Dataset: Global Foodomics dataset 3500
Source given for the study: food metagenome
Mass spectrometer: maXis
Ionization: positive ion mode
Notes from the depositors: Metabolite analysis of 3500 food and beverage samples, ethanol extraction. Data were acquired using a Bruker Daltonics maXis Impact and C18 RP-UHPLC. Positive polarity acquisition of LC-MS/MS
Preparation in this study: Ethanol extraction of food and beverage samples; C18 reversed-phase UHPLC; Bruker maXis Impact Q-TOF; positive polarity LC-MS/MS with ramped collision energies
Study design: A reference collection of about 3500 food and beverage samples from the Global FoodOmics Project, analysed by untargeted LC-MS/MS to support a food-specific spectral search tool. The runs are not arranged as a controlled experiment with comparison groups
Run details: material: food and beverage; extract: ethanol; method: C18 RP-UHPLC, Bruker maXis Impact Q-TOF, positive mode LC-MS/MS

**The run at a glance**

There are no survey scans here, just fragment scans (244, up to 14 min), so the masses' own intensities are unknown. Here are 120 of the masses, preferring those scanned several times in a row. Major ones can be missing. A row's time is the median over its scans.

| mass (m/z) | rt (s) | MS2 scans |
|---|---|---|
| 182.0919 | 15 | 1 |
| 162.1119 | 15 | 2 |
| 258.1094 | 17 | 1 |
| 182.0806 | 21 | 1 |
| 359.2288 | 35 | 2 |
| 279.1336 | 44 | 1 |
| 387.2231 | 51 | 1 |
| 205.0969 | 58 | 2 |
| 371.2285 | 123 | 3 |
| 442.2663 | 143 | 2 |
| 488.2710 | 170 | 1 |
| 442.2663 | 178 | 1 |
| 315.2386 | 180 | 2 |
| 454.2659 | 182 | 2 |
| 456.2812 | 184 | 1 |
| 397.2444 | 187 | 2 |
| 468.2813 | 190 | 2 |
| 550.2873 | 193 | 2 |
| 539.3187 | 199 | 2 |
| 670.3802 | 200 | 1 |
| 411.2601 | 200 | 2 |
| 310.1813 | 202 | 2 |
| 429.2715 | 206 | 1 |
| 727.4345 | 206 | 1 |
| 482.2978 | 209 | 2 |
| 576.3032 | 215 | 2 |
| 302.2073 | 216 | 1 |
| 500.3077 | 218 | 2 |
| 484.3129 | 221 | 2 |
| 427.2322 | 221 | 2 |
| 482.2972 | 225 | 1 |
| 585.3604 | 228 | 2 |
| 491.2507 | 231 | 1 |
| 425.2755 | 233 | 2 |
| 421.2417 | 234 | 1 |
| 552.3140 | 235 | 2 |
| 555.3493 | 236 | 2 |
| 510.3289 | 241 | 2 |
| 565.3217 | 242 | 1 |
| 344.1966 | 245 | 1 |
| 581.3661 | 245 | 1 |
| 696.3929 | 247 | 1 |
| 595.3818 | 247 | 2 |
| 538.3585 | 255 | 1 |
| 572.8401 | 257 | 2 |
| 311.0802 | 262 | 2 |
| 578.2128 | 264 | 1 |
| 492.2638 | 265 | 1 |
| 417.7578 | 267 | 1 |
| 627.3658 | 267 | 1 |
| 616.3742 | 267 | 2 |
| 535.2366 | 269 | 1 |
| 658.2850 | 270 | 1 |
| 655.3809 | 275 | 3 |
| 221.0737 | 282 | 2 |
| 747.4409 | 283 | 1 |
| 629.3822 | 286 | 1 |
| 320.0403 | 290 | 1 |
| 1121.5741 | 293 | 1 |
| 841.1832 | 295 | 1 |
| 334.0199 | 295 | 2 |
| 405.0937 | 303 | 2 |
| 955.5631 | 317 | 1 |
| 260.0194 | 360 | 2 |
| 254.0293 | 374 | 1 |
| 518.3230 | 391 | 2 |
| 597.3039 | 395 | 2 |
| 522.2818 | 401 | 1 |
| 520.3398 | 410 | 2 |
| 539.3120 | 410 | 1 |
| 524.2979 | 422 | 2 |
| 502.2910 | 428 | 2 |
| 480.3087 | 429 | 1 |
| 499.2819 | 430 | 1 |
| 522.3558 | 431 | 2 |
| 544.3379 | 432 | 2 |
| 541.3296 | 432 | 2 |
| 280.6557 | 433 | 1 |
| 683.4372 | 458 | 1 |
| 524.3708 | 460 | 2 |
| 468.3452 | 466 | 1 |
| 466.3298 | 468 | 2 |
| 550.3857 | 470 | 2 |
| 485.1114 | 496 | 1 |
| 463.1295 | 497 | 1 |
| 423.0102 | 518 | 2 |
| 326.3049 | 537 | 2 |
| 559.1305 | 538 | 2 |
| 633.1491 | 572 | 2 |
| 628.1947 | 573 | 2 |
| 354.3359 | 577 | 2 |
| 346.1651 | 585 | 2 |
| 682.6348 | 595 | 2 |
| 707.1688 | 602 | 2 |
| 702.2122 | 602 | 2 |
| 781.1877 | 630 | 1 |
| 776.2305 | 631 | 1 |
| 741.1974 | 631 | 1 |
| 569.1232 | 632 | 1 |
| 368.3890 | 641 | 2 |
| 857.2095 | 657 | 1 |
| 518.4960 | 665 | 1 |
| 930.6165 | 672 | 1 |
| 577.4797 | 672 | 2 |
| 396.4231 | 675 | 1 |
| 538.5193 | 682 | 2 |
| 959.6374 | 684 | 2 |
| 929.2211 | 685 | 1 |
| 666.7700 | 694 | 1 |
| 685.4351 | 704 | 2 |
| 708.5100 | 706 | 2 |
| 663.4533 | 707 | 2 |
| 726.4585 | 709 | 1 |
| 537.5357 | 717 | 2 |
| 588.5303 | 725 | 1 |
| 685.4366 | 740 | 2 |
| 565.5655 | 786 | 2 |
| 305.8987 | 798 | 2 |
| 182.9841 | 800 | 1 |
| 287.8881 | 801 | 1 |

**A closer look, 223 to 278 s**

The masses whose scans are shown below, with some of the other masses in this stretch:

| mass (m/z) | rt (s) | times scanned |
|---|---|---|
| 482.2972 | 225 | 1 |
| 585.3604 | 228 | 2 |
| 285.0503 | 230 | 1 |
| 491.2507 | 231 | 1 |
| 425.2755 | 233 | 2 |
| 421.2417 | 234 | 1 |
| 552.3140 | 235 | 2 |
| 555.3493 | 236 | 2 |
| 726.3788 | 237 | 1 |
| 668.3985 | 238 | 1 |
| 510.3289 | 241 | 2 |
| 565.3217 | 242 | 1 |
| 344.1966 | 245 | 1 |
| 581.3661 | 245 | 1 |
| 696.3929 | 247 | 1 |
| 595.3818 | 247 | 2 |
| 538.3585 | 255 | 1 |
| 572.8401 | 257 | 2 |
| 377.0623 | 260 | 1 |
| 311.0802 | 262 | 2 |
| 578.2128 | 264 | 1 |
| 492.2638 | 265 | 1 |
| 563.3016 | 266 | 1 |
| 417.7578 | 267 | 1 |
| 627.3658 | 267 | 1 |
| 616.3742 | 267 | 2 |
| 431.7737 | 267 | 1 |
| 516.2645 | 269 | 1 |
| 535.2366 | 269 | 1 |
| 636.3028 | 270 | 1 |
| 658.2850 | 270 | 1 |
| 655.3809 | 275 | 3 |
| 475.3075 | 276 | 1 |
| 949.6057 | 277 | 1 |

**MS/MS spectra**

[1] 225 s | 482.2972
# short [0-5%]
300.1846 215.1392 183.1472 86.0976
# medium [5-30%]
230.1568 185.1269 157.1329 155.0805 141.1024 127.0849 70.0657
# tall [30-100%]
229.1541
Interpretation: Small ions: 141.1024 C7H13N2O+, 70.0657 C4H8N+. No confident formula. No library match.

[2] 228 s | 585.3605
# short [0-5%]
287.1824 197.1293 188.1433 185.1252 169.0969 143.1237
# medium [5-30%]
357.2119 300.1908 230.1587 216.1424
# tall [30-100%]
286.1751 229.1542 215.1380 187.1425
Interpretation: Ion C27H49N6O8+, likely [M+H]+ of C27H48N6O8; structure open. Class: Polypeptides.
Annotated peaks: 215.1380: C10H19N2O3+; 229.1542: C11H21N2O3+; 286.1751: C13H24N3O4+; 300.1908: C14H26N3O4+; 357.2119: C16H29N4O5+

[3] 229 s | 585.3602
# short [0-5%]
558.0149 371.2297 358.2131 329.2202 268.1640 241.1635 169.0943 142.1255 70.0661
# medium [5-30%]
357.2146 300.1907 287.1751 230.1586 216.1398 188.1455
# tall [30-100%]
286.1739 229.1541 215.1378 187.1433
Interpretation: Ion C27H49N6O8+, likely [M+H]+ of C27H48N6O8; structure open. Class: Polypeptides.
Annotated peaks: 70.0661: C4H8N+; 187.1433: C9H19N2O2+; 215.1378: C10H19N2O3+; 229.1541: C11H21N2O3+; 300.1907: C14H26N3O4+; 357.2146: C16H29N4O5+

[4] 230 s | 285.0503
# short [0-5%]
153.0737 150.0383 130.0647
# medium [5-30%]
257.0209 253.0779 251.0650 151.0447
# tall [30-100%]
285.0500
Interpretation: Formula candidates: C15H13N2S2+ 0.18. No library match.

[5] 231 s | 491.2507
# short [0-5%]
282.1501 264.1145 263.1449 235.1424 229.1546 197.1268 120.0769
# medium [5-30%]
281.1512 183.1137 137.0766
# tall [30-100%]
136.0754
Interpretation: Tentative composition C24H35N4O7+. This scan alone may not settle the call.
Annotated peaks: 136.0754: C8H10NO+; 183.1137: C9H15N2O2+

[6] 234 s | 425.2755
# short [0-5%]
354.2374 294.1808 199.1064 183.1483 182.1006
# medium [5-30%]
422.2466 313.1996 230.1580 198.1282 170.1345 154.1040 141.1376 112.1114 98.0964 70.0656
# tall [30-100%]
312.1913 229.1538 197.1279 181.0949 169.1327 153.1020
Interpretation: Ion C21H37N4O5+, likely [M+H]+ of C21H36N4O5; structure open.
Annotated peaks: 70.0656: C4H8N+; 98.0964: C6H12N+; 112.1114: C7H14N+; 141.1376: C8H17N2+; 153.1020: C8H13N2O+; 169.1327: C9H17N2O+; 197.1279: C10H17N2O2+; 198.1282: C14H16N+; 229.1538: C11H21N2O3+; 312.1913: C15H26N3O4+

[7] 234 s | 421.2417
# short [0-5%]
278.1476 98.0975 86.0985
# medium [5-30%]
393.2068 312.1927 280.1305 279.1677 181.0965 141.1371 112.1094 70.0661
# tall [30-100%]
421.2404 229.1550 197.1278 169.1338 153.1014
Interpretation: Small ions: 169.1338 C9H17N2O+, 141.1371 C8H17N2+, 70.0661 C4H8N+. No confident formula. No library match.

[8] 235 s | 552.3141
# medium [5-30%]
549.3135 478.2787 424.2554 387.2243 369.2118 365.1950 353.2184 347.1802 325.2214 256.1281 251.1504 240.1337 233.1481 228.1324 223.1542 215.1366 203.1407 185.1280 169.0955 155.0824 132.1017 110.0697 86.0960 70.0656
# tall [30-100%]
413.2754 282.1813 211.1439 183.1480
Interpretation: Small ions: 86.0960 C5H12N+, 70.0656 C4H8N+. No confident formula. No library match.

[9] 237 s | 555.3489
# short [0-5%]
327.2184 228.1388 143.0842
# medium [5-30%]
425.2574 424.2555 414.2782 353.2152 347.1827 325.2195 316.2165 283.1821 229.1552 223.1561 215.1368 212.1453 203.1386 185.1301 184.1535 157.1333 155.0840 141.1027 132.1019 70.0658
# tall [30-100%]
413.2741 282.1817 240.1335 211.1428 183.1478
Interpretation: Small ions: 141.1027 C7H13N2O+, 70.0658 C4H8N+. Commonly read as 70.0658 (proline immonium), though other structures fit. No confident formula. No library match.

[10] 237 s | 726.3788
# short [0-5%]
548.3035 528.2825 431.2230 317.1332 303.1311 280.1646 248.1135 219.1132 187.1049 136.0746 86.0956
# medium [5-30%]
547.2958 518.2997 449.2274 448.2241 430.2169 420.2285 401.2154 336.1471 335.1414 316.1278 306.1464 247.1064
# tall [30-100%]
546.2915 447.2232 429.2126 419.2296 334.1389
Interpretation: Tentative composition C36H52N7O9+.
Annotated peaks: 86.0956: C5H12N+; 136.0746: C8H10NO+; 247.1064: C13H15N2O3+; 420.2285: C25H30N3O3+; 447.2232: C22H31N4O6+

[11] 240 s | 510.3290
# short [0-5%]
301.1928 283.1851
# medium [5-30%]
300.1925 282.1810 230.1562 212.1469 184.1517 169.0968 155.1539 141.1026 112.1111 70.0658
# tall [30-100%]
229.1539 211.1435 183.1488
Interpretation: Ion C25H44N5O6+, likely [M+H]+ of C25H43N5O6; structure open.
Annotated peaks: 70.0658: C4H8N+; 112.1111: C7H14N+; 141.1026: C7H13N2O+; 155.1539: C9H19N2+; 169.0968: C8H13N2O2+; 183.1488: C10H19N2O+; 211.1435: C11H19N2O2+; 229.1539: C11H21N2O3+; 282.1810: C14H24N3O3+

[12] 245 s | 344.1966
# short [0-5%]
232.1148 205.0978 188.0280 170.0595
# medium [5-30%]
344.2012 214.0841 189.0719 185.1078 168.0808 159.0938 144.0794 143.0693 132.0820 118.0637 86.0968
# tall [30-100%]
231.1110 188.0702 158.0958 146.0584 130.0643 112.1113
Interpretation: Ion C19H26N3O3+, likely [M+H]+ of C19H25N3O3; structure open.
Annotated peaks: 86.0968: C5H12N+; 112.1113: C7H14N+; 118.0637: C8H8N+; 130.0643: C9H8N+; 143.0693: C7H11O3+; 144.0794: C10H10N+; 158.0958: C11H12N+; 168.0808: C12H10N+; 170.0595: C11H8NO+; 185.1078: C12H13N2+; 188.0702: C11H10NO2+; 205.0978: C11H13N2O2+; 214.0841: C13H12NO2+; 231.1110: C13H15N2O2+

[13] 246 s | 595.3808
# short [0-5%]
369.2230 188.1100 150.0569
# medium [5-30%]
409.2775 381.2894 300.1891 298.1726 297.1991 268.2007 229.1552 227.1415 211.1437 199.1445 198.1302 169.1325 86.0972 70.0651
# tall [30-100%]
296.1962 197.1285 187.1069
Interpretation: Ion C29H51N6O7+, likely [M+H]+ of C29H50N6O7; structure open. Class: Polypeptides.
Annotated peaks: 70.0651: C4H8N+; 86.0972: C5H12N+; 169.1325: C9H17N2O+; 187.1069: C8H15N2O3+; 197.1285: C10H17N2O2+; 199.1445: C10H19N2O2+; 211.1437: C11H19N2O2+; 227.1415: C16H19O+; 229.1552: C11H21N2O3+; 268.2007: C14H26N3O2+; 296.1962: C15H26N3O3+; 381.2894: C25H37N2O+

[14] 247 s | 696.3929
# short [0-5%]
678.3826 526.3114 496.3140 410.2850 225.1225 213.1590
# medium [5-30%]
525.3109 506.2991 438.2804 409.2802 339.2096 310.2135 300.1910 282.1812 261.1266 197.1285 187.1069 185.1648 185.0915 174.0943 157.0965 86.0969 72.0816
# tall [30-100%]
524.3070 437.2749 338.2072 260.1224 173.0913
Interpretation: Small ions: 86.0969 C5H12N+, 72.0816 C4H10N+. Commonly read as 86.0969 (leucine or isoleucine immonium), though other structures fit. No confident formula. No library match.

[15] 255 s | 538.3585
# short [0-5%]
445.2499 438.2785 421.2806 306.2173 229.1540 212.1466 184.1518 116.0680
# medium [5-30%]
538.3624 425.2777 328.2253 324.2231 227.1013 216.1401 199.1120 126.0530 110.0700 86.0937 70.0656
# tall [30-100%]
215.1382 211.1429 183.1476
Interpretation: Ion C27H48N5O6+, likely [M+H]+ of C27H47N5O6; structure open. Class: Polypeptides.
Annotated peaks: 70.0656: C4H8N+; 110.0700: C5H8N3+; 199.1120: C14H15O+; 211.1429: C11H19N2O2+; 215.1382: C10H19N2O3+; 227.1013: C10H15N2O4+; 229.1540: C11H21N2O3+; 324.2231: C12H30N5O5+; 328.2253: C21H30NO2+; 421.2806: C22H37N4O4+; 538.3624: C27H48N5O6+ (precursor)

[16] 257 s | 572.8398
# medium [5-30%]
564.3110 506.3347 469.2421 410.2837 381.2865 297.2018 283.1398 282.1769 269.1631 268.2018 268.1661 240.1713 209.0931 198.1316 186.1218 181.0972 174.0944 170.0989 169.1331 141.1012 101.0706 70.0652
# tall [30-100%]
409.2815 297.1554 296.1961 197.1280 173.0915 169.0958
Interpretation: Small ions: 101.0706 C4H9N2O+, 70.0652 C4H8N+. No confident formula. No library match.

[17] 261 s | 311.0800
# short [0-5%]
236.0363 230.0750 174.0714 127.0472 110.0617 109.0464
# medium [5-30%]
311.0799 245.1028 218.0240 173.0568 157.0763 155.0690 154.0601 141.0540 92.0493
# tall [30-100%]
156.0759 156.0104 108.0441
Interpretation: Likely Sulfadimethoxine, COc1cc(NS(=O)(=O)c2ccc(N)cc2)nc(OC)n1 (C12H14N4O4S, [M+H]+). Class: Benzene and substituted derivatives.
Possible structures for C12H14N4O4S [M+H]+ (probability): Sulfadimethoxine, COc1cc(NS(=O)(=O)c2ccc(N)cc2)nc(OC)n1 (78%); sulphamoprine, COc1cc(OC)nc(NS(=O)(=O)c2ccc(N)cc2)n1 (9%); Sulfadoxine, COc1ncnc(NS(=O)(=O)c2ccc(N)cc2)c1OC (5%); other (8%)
Annotated peaks: 92.0493: C6H6N+; 108.0441: C6H6NO+; 141.0540: C7H9O3+; 154.0601: C6H8N3O2+; 155.0690: C8H11O3+; 156.0104: C6H6NO2S+; 156.0759: C6H10N3O2+; 218.0240: C6H8N3O4S+ loss of C6H7N; 245.1028: C12H13N4O2+ loss of H2O2S; 311.0799: C12H15N4O4S+ (precursor)

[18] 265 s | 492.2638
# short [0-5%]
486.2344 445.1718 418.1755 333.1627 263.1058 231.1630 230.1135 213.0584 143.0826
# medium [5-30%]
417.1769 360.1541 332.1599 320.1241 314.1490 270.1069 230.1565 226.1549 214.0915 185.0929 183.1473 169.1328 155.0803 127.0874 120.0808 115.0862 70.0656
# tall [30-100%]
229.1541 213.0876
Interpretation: Small ions: 127.0874 C6H11N2O+, 120.0808 C8H10N+, 115.0862 C5H11N2O+, 70.0656 C4H8N+. Commonly read as 70.0656 (proline immonium), though other structures fit. No confident formula. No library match.

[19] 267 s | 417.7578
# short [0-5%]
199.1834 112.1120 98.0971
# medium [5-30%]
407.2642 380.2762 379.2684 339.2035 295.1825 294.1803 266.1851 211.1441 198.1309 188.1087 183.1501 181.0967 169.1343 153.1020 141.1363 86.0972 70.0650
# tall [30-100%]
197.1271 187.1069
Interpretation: Small ions: 169.1343 C9H17N2O+, 86.0972 C5H12N+, 70.0650 C4H8N+. No confident formula. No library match.

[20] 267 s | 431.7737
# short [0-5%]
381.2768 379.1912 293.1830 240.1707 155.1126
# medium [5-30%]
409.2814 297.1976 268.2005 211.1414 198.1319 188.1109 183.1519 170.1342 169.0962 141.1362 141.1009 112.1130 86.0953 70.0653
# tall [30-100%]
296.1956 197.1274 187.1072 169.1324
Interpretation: Small ions: 112.1130 C7H14N+, 86.0953 C5H12N+, 70.0653 C4H8N+. No confident formula. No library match.

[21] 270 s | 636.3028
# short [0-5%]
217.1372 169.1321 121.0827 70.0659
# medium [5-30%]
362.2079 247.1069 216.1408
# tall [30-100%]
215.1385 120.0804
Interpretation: Tentative composition C33H42N5O8+.
Annotated peaks: 120.0804: C8H10N+; 215.1385: C10H19N2O3+; 247.1069: C13H15N2O3+

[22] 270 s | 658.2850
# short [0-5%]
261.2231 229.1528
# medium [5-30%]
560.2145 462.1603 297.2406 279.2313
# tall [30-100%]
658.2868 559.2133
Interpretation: Tentative composition C33H41N5NaO8+. This ion alone may not settle the call.
Annotated peaks: 279.2313: C18H31O2+; 658.2868: C33H41N5NaO8+ (precursor)

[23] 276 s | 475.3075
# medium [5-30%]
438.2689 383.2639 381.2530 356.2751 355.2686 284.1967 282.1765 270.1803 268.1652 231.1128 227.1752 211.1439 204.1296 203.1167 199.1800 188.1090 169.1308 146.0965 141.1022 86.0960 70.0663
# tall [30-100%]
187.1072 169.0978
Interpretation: Small ions: 146.0965 C10H12N+, 86.0960 C5H12N+. Commonly read as 86.0960 (leucine or isoleucine immonium), though other structures fit. No confident formula. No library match.

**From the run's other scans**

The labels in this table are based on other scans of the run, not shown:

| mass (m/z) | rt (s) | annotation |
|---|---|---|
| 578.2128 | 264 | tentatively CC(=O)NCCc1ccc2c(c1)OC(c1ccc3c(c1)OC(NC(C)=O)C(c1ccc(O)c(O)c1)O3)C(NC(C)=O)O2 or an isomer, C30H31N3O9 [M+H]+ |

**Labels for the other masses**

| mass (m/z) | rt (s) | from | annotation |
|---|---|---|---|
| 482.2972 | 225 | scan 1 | no label |
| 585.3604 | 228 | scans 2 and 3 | probably C27H48N6O8 [M+H]+ |
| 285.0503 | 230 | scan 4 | no label |
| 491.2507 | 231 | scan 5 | tentatively C24H35N4O7+ |
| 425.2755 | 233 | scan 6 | probably C21H36N4O5 [M+H]+ |
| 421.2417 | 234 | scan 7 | no label |
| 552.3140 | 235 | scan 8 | no label |
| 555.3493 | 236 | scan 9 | no label |
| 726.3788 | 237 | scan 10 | tentatively C36H52N7O9+ |
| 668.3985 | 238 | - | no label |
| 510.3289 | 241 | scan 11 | probably C25H43N5O6 [M+H]+ |
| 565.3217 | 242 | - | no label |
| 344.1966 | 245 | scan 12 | probably C19H25N3O3 [M+H]+ |
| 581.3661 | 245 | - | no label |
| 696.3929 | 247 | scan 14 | no label |
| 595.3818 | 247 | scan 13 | probably C29H50N6O7 [M+H]+ |
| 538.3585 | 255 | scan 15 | probably C27H47N5O6 [M+H]+ |
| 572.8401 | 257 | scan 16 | no label |
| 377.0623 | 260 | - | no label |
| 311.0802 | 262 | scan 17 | likely Sulfadimethoxine, C12H14N4O4S [M+H]+, often an added standard |
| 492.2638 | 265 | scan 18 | no label |
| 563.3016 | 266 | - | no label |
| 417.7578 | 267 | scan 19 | no label |
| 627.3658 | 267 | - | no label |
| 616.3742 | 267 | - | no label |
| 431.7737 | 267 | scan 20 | no label |
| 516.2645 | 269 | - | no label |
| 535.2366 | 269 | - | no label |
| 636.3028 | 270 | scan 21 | tentatively C33H42N5O8+ |
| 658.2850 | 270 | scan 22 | tentatively C33H41N5NaO8+ |
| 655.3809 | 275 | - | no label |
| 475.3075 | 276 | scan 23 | no label |
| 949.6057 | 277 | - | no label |